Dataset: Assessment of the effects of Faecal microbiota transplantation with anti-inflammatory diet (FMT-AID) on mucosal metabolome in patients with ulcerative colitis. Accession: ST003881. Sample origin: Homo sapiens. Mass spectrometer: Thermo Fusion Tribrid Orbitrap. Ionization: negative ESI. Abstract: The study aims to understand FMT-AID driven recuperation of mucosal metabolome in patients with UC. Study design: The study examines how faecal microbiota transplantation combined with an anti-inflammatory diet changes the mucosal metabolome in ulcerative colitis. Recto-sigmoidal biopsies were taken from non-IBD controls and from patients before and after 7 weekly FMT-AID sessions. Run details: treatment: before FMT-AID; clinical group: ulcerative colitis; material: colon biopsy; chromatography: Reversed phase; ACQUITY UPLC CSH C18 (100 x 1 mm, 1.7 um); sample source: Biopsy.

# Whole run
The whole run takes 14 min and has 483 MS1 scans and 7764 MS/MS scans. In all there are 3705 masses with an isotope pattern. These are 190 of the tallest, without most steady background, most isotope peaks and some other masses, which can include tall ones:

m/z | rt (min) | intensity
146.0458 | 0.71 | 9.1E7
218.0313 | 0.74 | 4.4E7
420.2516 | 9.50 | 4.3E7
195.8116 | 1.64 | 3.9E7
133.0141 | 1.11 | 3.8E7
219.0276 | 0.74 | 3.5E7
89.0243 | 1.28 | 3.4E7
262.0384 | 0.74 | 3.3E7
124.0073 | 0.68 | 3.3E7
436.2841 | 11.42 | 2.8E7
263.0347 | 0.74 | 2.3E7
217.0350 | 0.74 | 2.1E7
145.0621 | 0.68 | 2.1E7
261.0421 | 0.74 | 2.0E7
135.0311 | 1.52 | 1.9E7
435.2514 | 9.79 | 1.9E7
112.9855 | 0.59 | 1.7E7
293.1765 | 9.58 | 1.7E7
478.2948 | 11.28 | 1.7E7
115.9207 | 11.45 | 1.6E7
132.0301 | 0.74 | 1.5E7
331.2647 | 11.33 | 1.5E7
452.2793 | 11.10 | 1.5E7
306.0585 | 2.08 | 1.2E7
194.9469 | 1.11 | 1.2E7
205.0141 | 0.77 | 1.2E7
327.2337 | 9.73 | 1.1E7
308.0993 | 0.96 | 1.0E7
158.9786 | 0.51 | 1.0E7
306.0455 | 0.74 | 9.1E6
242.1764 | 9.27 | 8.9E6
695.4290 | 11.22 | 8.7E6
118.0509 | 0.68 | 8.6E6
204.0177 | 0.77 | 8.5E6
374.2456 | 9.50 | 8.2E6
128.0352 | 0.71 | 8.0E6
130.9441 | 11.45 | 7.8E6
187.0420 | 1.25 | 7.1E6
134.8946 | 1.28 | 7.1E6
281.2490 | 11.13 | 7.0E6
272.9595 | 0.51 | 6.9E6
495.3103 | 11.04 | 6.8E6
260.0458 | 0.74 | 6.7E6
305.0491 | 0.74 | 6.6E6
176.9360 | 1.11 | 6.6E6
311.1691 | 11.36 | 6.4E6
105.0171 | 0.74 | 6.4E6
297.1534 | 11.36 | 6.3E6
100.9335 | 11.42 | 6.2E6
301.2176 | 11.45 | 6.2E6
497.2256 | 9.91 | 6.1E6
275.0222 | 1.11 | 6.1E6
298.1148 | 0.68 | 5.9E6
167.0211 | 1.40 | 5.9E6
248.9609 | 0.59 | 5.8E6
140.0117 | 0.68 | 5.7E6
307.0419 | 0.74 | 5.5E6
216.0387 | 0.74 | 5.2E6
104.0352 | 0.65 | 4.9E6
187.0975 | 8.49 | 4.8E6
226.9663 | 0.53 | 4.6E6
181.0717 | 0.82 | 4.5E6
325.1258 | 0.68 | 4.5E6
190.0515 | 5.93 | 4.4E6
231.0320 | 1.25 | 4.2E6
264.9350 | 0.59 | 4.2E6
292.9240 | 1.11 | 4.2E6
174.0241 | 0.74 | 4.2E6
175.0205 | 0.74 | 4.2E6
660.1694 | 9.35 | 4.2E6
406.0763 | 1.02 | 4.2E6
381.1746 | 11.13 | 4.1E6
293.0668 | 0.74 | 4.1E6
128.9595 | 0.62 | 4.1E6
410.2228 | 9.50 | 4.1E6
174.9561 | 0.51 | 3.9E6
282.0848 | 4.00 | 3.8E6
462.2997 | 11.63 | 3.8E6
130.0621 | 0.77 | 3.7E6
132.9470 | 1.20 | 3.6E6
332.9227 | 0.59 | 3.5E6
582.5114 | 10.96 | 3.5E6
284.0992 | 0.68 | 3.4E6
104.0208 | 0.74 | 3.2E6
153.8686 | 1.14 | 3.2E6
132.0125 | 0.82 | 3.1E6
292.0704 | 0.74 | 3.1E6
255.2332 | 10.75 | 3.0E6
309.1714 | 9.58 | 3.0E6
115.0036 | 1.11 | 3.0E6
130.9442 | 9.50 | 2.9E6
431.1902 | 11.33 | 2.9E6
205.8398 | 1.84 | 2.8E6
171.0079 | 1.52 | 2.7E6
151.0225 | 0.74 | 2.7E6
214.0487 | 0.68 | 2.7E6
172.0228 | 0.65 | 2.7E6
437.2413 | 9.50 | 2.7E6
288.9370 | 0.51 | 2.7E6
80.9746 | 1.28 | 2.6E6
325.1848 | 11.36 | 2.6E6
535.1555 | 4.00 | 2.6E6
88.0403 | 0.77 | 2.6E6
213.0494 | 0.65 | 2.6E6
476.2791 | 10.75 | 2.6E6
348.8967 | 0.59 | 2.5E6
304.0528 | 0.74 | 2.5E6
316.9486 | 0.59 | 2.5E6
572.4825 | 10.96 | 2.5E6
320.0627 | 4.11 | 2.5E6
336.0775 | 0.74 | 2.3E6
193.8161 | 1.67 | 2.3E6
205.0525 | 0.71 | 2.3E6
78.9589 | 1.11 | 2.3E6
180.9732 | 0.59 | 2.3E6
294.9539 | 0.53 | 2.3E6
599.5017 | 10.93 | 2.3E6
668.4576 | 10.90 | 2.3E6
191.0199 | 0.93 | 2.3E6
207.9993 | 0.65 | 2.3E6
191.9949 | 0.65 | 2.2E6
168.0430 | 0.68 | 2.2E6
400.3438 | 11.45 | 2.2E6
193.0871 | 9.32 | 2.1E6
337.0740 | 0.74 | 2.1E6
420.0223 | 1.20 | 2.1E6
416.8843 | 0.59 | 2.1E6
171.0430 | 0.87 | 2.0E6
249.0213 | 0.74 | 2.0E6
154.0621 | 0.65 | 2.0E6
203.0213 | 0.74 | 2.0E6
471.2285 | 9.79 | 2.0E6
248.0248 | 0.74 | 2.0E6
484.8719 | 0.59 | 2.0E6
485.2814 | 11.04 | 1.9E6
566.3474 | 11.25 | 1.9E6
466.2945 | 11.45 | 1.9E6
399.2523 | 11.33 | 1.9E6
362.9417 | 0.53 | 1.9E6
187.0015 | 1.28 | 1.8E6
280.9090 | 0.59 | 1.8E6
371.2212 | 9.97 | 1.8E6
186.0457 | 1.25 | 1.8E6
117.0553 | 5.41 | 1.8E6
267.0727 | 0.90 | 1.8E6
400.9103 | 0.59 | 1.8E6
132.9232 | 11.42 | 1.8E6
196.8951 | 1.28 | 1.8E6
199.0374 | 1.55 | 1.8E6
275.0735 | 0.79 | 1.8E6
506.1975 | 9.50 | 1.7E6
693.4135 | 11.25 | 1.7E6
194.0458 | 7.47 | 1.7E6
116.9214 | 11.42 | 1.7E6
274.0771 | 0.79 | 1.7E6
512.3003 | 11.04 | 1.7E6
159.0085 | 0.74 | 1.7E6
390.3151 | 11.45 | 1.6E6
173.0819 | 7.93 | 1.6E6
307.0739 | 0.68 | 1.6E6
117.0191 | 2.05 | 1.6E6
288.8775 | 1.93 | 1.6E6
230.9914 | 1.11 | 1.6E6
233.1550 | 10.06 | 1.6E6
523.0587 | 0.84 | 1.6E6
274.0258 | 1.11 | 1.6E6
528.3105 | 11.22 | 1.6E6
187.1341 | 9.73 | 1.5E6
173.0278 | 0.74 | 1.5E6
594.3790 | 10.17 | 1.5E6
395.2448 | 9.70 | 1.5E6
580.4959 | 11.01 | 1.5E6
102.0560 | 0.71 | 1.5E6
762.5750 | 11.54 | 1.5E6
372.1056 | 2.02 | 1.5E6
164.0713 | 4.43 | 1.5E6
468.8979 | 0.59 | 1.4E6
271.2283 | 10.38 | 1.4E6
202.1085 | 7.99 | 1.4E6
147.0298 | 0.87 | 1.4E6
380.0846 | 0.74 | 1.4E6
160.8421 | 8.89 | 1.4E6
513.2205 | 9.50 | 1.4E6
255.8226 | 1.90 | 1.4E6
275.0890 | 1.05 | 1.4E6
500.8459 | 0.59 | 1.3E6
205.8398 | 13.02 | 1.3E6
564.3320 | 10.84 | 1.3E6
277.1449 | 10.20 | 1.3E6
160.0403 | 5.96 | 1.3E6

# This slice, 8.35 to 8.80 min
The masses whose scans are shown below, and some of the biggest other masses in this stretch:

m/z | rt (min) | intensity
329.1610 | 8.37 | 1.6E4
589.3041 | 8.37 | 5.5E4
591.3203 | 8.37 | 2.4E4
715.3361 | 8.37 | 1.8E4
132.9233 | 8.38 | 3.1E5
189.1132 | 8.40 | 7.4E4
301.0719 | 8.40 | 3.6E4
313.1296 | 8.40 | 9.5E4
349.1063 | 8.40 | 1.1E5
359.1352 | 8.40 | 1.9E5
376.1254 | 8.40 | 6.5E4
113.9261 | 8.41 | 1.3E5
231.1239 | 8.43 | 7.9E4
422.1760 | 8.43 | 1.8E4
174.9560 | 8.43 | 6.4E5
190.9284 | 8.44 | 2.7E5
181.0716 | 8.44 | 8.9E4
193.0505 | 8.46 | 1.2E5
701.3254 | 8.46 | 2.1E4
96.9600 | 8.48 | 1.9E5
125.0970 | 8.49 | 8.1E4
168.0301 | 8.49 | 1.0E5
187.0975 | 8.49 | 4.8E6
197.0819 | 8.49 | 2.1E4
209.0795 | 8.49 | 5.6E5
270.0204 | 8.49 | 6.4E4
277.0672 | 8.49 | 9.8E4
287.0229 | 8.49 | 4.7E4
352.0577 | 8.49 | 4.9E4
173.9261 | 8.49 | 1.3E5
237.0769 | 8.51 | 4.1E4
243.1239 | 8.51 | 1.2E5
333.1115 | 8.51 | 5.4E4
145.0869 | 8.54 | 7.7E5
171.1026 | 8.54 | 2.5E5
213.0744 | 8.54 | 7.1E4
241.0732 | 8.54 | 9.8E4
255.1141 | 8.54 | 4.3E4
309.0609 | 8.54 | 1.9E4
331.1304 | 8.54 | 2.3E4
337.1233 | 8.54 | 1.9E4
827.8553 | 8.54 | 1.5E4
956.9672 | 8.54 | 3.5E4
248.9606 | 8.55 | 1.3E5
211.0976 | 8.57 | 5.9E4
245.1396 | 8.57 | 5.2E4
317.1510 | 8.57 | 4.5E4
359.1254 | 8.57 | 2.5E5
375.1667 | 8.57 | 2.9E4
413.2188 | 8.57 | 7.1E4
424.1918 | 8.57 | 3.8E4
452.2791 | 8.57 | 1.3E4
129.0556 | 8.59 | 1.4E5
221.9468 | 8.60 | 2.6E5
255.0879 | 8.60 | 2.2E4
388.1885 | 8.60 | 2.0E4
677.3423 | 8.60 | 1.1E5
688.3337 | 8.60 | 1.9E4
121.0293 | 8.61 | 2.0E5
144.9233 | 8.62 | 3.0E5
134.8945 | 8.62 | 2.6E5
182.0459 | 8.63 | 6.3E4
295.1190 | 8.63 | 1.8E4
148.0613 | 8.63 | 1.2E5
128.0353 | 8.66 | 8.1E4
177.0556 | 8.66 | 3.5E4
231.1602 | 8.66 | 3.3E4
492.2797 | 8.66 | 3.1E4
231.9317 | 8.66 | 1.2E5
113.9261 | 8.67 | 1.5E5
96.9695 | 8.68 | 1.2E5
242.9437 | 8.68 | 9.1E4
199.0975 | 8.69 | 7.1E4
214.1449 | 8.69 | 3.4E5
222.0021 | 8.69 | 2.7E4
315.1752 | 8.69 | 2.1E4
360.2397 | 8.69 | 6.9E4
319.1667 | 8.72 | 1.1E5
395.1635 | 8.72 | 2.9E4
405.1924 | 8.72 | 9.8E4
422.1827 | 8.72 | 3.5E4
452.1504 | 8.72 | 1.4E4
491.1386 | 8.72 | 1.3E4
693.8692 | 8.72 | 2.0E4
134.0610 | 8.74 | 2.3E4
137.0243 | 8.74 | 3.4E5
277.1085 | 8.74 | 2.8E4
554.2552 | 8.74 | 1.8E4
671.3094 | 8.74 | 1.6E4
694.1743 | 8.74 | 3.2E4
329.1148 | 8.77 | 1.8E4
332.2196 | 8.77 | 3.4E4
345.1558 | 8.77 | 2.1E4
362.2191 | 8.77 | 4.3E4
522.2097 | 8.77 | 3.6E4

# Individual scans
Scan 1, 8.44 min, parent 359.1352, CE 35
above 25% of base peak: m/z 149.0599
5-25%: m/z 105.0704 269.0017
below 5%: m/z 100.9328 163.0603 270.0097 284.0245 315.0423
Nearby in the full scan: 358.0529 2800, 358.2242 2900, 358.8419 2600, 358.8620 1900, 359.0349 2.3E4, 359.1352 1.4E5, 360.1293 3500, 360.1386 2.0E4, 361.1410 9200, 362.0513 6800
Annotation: Ion formula C16H23O9-; adduct and structure open. Confidence 0.97.
Annotated peaks:
149.0599 C9H9O2-
105.0704 C8H9-

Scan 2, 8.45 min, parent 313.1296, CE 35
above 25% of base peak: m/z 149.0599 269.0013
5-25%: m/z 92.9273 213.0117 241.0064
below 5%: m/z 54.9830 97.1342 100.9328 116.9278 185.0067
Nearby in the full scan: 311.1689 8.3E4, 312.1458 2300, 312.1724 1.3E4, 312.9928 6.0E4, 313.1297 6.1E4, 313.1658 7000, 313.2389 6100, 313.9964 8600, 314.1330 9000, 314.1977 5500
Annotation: Appears at about the same time as scan 1, and the two masses fit one molecule, C15H22O7, as [M+HCOO]- there and [M-H]- here. That would make the ion C15H21O7-.

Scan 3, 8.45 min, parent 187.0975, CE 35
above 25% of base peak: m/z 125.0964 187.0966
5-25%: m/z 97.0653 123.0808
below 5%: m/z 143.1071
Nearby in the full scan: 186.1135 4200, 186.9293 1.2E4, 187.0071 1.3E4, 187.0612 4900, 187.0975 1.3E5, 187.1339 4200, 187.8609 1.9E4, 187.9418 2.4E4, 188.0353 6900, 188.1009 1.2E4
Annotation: Ion formula C9H15O4-; adduct and structure open. Confidence 1.00.
Annotated peaks:
187.0966 C9H15O4- (precursor)
125.0964 C8H13O- (loss of CH2O3)
123.0808 C8H11O- (loss of CH2O2 + H2O)
97.0653 C6H9O- (loss of C3H6O3)

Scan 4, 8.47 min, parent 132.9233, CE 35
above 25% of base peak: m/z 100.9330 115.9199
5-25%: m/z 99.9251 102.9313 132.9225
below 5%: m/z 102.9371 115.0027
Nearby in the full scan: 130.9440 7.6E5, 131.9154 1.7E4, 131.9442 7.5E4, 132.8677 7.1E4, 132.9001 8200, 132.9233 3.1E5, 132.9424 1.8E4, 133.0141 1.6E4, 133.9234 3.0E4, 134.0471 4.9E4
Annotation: Reads as inorganic or metal-containing ion. Confidence 0.80.

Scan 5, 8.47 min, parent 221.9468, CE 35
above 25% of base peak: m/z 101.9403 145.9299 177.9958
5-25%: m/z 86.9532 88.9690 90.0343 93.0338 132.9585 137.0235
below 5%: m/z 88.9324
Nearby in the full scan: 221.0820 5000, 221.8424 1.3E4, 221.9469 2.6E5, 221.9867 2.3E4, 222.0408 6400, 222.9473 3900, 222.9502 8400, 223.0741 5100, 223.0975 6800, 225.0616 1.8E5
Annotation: Reads as inorganic or metal-containing ion. Confidence 0.80.

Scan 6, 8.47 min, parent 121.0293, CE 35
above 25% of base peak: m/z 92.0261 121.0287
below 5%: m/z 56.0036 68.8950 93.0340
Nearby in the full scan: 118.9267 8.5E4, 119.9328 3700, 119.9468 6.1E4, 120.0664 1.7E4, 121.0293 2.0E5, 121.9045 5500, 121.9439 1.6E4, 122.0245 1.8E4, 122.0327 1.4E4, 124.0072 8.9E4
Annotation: Tentatively 4-hydroxybenzaldehyde, O=Cc1ccc(O)cc1 or a related isomer (C7H6O2, [M-H]-). Confidence 0.52.
Annotated peaks:
121.0287 C7H5O2- (precursor)
93.0340 C6H5O- (loss of CO)
92.0261 C6H4O-•
Structure candidates for C7H6O2 [M-H]-, most likely first:
4-hydroxybenzaldehyde, O=Cc1ccc(O)cc1 (41%)
3-Hydroxybenzaldehyde, O=Cc1cccc(O)c1 (10%)
2-Hydroxybenzaldehyde, O=Cc1ccccc1O (5%)
something else (44%)

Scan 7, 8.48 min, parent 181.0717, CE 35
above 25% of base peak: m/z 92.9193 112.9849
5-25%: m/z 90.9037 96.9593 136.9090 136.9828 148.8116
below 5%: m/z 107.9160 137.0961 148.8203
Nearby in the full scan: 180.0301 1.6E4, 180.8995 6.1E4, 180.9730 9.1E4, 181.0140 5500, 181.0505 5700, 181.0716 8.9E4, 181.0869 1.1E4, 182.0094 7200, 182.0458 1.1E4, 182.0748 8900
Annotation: Ion formula probably C6H13O6-. A better scan would help confirm this. Much of the strong signal is not assigned to this ion. The spectrum may be mixed.

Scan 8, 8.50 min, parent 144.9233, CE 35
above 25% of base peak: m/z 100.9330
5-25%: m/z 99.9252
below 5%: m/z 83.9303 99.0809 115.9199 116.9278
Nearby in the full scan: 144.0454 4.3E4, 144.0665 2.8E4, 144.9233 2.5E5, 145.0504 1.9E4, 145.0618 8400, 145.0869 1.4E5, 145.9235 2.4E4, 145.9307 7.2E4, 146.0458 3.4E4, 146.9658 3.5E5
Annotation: Reads as inorganic or metal-containing ion. Confidence 0.80.

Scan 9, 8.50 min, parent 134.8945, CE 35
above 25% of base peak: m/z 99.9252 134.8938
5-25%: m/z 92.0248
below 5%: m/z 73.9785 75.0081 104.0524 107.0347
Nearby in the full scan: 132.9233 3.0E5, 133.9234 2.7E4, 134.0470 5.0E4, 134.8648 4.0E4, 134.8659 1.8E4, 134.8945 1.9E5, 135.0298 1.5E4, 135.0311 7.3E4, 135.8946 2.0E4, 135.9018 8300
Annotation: Reads as inorganic or metal-containing ion. A better scan would help confirm this. Confidence 0.78.

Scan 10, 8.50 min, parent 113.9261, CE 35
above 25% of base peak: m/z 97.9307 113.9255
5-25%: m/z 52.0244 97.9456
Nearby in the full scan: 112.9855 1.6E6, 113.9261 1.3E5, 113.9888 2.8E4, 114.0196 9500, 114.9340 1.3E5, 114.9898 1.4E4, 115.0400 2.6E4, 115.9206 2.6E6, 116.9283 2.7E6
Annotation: Reads as inorganic or metal-containing ion. A better scan would help confirm this. Confidence 0.78.

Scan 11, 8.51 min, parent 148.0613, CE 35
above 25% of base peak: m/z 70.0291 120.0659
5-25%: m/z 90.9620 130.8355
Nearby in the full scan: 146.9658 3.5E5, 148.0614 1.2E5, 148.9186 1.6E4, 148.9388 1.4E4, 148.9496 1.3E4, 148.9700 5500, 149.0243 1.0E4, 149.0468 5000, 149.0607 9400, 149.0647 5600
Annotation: Ion C5H10NO4-, likely [M-H]- of C5H11NO4; structure open. A better scan would help confirm this. Confidence 0.71.
Annotated peaks:
120.0659 C4H10NO3- (loss of CO)
70.0291 C3H4NO- (loss of C2H6O3)
Structure candidates for C5H11NO4 [M-H]-, most likely first:
N-[1,3-dihydroxy-2-(hydroxymethyl)propan-2-yl]formamide, O=CNC(CO)(CO)CO (31%)
N-(2,3,4-trihydroxybutyl)formamide, O=CNCC(O)C(O)CO (3%)
something else (66%)

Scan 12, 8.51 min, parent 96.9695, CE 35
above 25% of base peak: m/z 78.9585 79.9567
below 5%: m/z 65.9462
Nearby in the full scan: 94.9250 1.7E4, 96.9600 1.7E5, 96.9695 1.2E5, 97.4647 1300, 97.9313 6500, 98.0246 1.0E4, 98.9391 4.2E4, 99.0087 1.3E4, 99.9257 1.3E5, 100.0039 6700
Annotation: Ion formula probably CH2ClO3-. A better scan would help confirm this. Confidence 0.82. The spectrum may be mixed.
Annotated peaks:
78.9585 CClO2- (loss of H2O)
Structure candidates for CH3ClO3 [M-H]-, most likely first:
chloromethanetriol, OC(O)(O)Cl (26%)
something else (74%)

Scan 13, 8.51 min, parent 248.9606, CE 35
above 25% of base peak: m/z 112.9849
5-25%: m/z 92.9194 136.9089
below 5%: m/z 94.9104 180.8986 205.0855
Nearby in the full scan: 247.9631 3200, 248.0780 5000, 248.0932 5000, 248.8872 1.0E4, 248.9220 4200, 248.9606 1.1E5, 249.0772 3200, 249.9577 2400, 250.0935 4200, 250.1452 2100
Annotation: Reads as inorganic or metal-containing ion. A better scan would help confirm this. Confidence 0.78.

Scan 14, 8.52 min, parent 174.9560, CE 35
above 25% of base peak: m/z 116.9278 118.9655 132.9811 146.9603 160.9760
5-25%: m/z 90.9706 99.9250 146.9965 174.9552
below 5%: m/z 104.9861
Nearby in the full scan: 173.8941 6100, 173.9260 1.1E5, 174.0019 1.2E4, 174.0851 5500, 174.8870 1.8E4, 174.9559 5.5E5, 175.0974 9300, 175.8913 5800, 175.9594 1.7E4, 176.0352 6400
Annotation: Reads as calcium adduct ion (CaC3H3O6-). Confidence 0.89.

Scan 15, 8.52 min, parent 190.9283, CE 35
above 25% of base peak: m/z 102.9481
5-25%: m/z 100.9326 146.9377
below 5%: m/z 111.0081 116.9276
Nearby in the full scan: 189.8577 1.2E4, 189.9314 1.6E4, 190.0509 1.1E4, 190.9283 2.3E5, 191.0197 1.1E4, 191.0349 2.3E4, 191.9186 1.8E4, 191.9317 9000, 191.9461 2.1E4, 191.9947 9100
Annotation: Reads as inorganic or metal-containing ion. Confidence 0.80.

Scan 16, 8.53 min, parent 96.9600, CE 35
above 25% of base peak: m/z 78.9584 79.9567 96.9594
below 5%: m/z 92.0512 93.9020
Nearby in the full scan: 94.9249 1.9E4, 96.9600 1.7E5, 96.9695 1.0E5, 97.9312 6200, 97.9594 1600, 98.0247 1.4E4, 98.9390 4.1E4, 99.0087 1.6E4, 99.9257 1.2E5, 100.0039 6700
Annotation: Reads as inorganic or metal-containing ion. Confidence 0.65.

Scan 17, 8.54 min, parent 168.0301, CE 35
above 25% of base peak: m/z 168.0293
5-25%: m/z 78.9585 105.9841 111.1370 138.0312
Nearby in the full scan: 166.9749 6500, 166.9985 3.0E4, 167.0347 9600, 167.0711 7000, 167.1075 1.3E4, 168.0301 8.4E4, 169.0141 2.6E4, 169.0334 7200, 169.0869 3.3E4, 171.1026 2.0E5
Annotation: Ion formula probably C7H6NO4-. A better scan would help confirm this.

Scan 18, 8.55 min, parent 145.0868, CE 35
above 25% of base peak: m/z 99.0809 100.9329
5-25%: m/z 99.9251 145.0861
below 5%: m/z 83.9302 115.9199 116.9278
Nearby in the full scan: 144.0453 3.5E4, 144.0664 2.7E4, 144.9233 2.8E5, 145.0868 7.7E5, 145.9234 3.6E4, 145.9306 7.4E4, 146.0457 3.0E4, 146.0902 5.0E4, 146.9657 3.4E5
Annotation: Losses from the precursor: CH2O2 to 99.0809.

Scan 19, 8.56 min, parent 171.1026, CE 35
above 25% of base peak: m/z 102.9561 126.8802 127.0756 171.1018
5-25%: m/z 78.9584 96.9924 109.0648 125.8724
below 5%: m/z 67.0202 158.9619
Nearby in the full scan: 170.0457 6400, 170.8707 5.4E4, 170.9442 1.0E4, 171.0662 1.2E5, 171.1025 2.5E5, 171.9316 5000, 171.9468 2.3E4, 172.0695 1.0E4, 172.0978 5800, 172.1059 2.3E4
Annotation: Ion formula C9H15O3-; adduct and structure open. A better scan would help confirm this. Much of the strong signal is not assigned to this ion.

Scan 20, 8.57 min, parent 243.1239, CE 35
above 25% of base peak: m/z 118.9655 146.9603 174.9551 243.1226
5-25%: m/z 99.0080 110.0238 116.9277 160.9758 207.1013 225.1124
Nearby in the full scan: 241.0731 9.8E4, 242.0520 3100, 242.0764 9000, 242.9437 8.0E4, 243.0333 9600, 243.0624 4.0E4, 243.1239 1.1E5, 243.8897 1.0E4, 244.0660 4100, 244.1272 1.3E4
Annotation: Not annotated. The spectrum may be mixed.

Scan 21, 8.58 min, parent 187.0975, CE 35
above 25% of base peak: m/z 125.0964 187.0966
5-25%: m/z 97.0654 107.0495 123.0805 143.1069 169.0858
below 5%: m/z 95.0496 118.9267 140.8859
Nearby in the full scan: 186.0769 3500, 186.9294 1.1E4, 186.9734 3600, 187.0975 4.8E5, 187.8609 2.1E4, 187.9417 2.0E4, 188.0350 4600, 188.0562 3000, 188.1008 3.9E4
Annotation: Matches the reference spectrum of Azelaic acid. Formula C9H16O4, ion [M-H]-, structure O=C(O)CCCCCCCC(=O)O. Shorthand FA 9:1;O2. A positional isomer or stereoisomer could give the same spectrum.
Annotated peaks:
187.0966 C9H15O4- (precursor)
169.0858 C9H13O3- (loss of H2O)
143.1069 C8H15O2- (loss of CO2)
125.0964 C8H13O- (loss of CH2O3)
123.0805 C8H11O- (loss of CH2O2 + H2O)
97.0654 C6H9O- (loss of C3H6O3)
95.0496 C6H7O- (loss of C3H8O3)

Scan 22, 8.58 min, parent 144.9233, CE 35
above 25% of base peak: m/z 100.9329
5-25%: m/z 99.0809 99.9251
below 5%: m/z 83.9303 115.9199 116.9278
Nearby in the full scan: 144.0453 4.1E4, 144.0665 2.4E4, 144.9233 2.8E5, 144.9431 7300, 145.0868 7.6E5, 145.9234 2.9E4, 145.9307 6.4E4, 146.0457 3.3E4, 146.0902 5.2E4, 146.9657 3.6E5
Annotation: Reads as inorganic or metal-containing ion. Confidence 0.80. The spectrum may be mixed.

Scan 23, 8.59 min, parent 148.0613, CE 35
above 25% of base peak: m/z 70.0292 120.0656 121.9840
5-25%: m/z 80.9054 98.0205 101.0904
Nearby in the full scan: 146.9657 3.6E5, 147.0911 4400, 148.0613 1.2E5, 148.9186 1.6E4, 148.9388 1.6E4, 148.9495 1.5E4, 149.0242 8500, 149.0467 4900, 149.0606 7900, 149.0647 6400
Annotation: Ion formula probably C5H10NO4-. Confidence 0.51.
Annotated peaks:
120.0656 C4H10NO3- (loss of CO)
70.0292 C3H4NO- (loss of C2H6O3)

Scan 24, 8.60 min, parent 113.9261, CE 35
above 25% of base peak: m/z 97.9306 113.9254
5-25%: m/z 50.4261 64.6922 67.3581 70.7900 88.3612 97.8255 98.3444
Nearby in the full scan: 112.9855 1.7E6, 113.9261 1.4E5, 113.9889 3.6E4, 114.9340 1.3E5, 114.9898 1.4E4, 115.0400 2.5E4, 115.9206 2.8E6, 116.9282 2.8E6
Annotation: Reads as inorganic or metal-containing ion. A better scan would help confirm this. Confidence 0.78.

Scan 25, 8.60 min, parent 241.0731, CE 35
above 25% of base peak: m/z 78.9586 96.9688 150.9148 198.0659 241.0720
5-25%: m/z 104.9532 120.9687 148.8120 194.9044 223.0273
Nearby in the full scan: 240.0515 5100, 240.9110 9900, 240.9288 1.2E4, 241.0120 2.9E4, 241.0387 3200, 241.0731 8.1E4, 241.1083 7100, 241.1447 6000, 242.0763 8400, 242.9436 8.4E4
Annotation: Ion formula C12H9N4O2-; adduct and structure open. A better scan would help confirm this. Much of the strong signal is not assigned to this ion.

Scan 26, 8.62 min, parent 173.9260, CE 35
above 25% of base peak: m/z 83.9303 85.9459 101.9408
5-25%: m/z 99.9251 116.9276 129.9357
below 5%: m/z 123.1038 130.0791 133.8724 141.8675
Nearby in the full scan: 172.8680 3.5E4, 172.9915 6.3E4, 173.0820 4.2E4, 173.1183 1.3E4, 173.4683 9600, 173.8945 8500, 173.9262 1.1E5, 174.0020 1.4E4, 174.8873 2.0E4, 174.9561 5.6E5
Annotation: Reads as inorganic or metal-containing ion. Confidence 0.80.

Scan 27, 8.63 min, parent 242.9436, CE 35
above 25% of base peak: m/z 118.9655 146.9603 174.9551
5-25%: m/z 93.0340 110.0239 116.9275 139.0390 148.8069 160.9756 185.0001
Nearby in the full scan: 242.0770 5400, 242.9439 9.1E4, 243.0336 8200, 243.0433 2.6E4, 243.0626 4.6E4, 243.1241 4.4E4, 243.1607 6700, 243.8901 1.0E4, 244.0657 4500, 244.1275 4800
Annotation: Reads as inorganic or metal-containing ion. A better scan would help confirm this. Confidence 0.78. The spectrum may be mixed.

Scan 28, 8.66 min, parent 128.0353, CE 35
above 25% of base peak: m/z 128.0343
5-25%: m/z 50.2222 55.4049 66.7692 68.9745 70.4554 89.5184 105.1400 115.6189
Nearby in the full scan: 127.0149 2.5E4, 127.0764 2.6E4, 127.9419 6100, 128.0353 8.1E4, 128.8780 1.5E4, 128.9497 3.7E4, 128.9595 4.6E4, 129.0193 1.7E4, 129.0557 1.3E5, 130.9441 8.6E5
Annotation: Ion formula probably C5H6NO3-. A better scan would help confirm this. Much of the strong signal is not assigned to this ion.

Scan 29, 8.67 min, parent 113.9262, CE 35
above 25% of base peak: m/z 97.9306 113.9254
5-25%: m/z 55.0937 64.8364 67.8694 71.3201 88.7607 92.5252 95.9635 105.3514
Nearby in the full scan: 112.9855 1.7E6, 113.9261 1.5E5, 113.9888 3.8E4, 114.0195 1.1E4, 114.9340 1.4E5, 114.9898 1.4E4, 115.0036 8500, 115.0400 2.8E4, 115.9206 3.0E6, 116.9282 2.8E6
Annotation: Reads as inorganic or metal-containing ion. A better scan would help confirm this. Confidence 0.78.

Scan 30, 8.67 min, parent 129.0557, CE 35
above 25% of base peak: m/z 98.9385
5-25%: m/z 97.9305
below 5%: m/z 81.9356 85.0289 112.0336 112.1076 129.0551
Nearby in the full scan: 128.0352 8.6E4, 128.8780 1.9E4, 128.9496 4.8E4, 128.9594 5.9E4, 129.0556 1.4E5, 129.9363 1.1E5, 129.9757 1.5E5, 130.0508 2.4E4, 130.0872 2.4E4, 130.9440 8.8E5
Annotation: Ion formula probably C6H9O3-. A better scan would help confirm this. Much of the strong signal is not assigned to this ion. The spectrum may be mixed.

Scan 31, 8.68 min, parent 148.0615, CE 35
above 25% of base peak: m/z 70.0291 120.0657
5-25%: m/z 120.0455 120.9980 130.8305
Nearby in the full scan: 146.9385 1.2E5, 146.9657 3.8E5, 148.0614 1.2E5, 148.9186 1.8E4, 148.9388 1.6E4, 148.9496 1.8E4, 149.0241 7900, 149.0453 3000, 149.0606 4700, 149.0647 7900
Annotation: Ion formula C5H10NO4-; adduct and structure open. Confidence 0.91.
Annotated peaks:
120.0657 C4H10NO3- (loss of CO)
70.0291 C3H4NO- (loss of C2H6O3)

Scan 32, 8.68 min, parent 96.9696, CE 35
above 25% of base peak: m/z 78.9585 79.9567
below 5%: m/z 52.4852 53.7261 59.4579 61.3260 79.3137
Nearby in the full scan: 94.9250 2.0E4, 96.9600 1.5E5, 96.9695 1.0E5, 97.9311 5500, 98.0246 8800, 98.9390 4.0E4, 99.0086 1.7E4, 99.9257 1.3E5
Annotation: Ion formula probably CH2ClO3-. A better scan would help confirm this. Confidence 0.82. The spectrum may be mixed.
Annotated peaks:
78.9585 CClO2- (loss of H2O)
Structure candidates for CH3ClO3 [M-H]-, most likely first:
chloromethanetriol, OC(O)(O)Cl (26%)
something else (74%)

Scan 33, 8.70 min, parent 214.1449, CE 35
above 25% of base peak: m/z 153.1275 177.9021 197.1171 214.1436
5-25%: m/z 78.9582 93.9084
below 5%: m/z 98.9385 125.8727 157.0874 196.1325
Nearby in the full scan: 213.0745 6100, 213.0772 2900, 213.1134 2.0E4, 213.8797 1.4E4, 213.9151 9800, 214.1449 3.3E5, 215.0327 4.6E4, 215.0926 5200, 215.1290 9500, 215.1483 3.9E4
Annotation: Ion formula probably C11H20NO3-. A better scan would help confirm this. Confidence 0.72.
Annotated peaks:
214.1436 C11H20NO3- (precursor)
197.1171 C11H17O3- (loss of NH3)
196.1325 C11H18NO2- (loss of H2O)
153.1275 C10H17O- (loss of CH3NO2)

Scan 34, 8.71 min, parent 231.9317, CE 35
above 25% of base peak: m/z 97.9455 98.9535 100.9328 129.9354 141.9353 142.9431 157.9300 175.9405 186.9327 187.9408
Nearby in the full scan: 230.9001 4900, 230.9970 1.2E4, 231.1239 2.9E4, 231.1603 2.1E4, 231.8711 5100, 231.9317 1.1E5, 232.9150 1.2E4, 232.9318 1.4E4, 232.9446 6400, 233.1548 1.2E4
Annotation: Reads as inorganic or metal-containing ion. Confidence 0.80.

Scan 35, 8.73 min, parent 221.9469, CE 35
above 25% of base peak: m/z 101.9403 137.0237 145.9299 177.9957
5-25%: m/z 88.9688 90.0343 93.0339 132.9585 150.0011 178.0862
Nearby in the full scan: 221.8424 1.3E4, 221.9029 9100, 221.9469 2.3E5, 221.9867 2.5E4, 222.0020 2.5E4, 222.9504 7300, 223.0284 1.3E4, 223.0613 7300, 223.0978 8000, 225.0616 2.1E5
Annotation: Reads as iron adduct ion (FeC4H6O7-). Confidence 0.80.

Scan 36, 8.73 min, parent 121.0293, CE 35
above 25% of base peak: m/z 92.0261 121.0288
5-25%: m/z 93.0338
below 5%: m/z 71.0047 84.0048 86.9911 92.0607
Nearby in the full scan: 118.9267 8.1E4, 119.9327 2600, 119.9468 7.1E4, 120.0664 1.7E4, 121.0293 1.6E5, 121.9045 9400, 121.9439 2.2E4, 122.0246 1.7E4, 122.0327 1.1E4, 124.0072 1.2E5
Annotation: Ion C7H5O2-, likely [M-H]- of C7H6O2; structure open. Confidence 0.95.
Annotated peaks:
121.0288 C7H5O2- (precursor)
93.0338 C6H5O- (loss of CO)
92.0261 C6H4O-•

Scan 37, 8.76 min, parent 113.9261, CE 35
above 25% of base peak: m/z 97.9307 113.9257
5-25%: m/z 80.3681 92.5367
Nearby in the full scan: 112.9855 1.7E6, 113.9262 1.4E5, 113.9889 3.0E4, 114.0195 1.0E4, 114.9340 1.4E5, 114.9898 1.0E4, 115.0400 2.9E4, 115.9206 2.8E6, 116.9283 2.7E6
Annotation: Reads as inorganic or metal-containing ion. A better scan would help confirm this. Confidence 0.78.

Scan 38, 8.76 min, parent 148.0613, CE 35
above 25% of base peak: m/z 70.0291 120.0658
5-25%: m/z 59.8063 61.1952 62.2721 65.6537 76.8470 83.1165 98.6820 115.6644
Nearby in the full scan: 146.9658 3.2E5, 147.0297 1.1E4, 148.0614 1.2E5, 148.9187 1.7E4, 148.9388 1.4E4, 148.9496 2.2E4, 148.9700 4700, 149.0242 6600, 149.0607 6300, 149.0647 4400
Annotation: Ion formula probably C5H10NO4-. A better scan would help confirm this. Much of the strong signal is not assigned to this ion.

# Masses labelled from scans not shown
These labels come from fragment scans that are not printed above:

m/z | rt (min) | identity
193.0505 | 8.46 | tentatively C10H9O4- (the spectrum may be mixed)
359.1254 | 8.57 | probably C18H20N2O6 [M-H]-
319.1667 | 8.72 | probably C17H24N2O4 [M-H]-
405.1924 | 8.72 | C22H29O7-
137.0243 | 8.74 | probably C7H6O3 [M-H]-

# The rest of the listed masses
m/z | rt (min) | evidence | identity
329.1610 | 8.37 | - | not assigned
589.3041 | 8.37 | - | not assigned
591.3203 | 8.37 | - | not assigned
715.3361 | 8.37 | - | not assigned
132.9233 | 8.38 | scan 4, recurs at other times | probably an inorganic or metal-containing ion (perhaps background, or a peak's tail)
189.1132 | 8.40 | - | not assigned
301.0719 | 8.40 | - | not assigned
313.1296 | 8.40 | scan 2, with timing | probably [M-H]- of the molecule that gives 359.1352 (C15H22O7)
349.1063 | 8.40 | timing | probably [M+Cl]- of the molecule that gives 359.1352 (C15H22O7)
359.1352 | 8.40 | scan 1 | C16H23O9-, which with 313.1296, 349.1063 and 376.1254 fits [M+HCOO]- of C15H22O7
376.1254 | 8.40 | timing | probably [M+NO3]- of the molecule that gives 359.1352 (C15H22O7)
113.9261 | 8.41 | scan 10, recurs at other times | probably an inorganic or metal-containing ion (perhaps background, or a peak's tail)
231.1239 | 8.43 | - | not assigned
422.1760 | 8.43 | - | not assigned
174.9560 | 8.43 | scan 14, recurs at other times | probably a calcium adduct ion (perhaps background, or a peak's tail)
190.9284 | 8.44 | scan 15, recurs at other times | probably an inorganic or metal-containing ion (perhaps background, or a peak's tail)
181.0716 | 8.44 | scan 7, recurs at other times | tentatively C6H13O6- (the spectrum may be mixed) (perhaps background, or a peak's tail)
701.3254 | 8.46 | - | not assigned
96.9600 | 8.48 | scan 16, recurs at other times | probably an inorganic or metal-containing ion (perhaps background, or a peak's tail)
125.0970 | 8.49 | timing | probably an in-source fragment of the molecule that gives 187.0975 (putatively Azelaic acid)
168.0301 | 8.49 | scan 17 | tentatively C7H6NO4-
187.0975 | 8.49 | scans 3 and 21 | putatively Azelaic acid, C9H16O4 [M-H]-
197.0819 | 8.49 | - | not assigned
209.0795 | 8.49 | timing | probably [M+Na-2H]- of the molecule that gives 187.0975 (putatively Azelaic acid)
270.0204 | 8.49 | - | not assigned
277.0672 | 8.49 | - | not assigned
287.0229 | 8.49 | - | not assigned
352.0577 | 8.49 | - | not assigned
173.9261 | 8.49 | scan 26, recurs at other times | probably an inorganic or metal-containing ion (perhaps background, or a peak's tail)
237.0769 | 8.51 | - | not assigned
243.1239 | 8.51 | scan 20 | not assigned
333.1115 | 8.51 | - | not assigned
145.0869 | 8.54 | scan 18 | not assigned
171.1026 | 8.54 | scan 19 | probably C9H15O3- (the spectrum may be mixed)
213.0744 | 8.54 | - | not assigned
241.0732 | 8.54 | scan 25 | probably C12H9N4O2- (the spectrum may be mixed)
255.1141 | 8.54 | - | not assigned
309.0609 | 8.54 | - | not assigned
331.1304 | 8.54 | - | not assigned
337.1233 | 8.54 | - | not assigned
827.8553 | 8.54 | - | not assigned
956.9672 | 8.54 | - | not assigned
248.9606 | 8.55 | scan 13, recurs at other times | probably an inorganic or metal-containing ion (perhaps background, or a peak's tail)
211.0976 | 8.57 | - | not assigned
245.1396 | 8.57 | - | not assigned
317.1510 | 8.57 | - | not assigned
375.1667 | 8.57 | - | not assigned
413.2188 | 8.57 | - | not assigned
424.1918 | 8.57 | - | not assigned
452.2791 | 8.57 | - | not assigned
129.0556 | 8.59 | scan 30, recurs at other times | tentatively C6H9O3- (the spectrum may be mixed) (perhaps background, or a peak's tail)
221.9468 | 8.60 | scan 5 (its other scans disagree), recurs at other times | probably an inorganic or metal-containing ion (perhaps background, or a peak's tail)
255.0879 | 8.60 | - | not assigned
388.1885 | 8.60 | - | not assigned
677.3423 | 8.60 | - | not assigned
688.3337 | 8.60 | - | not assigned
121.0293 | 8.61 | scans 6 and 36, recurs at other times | tentatively 4-hydroxybenzaldehyde or an isomer, C7H6O2 [M-H]- (perhaps background, or a peak's tail)
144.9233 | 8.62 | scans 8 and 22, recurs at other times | probably an inorganic or metal-containing ion (perhaps background, or a peak's tail)
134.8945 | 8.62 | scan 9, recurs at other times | probably an inorganic or metal-containing ion (perhaps background, or a peak's tail)
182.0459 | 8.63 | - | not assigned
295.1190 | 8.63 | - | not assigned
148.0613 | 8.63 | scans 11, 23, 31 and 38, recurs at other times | probably C5H11NO4 [M-H]- (perhaps background, or a peak's tail)
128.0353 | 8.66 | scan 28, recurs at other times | tentatively C5H6NO3- (the spectrum may be mixed) (perhaps background, or a peak's tail)
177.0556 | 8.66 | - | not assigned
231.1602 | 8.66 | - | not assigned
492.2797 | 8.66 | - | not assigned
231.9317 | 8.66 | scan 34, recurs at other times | probably an inorganic or metal-containing ion (perhaps background, or a peak's tail)
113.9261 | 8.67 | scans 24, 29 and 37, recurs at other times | probably an inorganic or metal-containing ion (perhaps background, or a peak's tail)
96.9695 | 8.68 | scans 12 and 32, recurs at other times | tentatively CH2ClO3- (the spectrum may be mixed) (perhaps background, or a peak's tail)
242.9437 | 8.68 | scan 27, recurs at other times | probably an inorganic or metal-containing ion (perhaps background, or a peak's tail)
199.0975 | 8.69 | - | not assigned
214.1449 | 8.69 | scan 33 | tentatively C11H20NO3-
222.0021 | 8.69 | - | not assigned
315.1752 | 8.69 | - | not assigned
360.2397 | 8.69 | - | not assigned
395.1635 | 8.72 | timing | probably [M+Cl]- of the molecule that gives 405.1924 (C21H28O5)
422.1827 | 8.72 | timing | probably [M+NO3]- of the molecule that gives 405.1924 (C21H28O5)
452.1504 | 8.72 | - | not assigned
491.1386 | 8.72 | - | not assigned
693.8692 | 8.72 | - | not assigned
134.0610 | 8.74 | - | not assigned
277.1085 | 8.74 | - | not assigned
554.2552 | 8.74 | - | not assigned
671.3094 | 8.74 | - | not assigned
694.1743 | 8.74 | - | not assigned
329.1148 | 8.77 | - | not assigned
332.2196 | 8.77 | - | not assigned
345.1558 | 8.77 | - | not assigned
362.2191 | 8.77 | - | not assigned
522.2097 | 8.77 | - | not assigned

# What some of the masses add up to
- At 8.40 min, 4 masses probably come from one molecule, C15H22O7: 359.1352 [M+HCOO]-, 313.1296 [M-H]-, 349.1063 [M+Cl]- and 376.1254 [M+NO3]-.
- At 8.49 min, 3 masses probably come from one molecule, putatively Azelaic acid (C9H16O4): 187.0975 [M-H]-, 209.0795 [M+Na-2H]- and 125.0970 fragment.
- At 8.72 min, 3 masses probably come from one molecule, C21H28O5: 405.1924 [M+HCOO]-, 395.1635 [M+Cl]- and 422.1827 [M+NO3]-.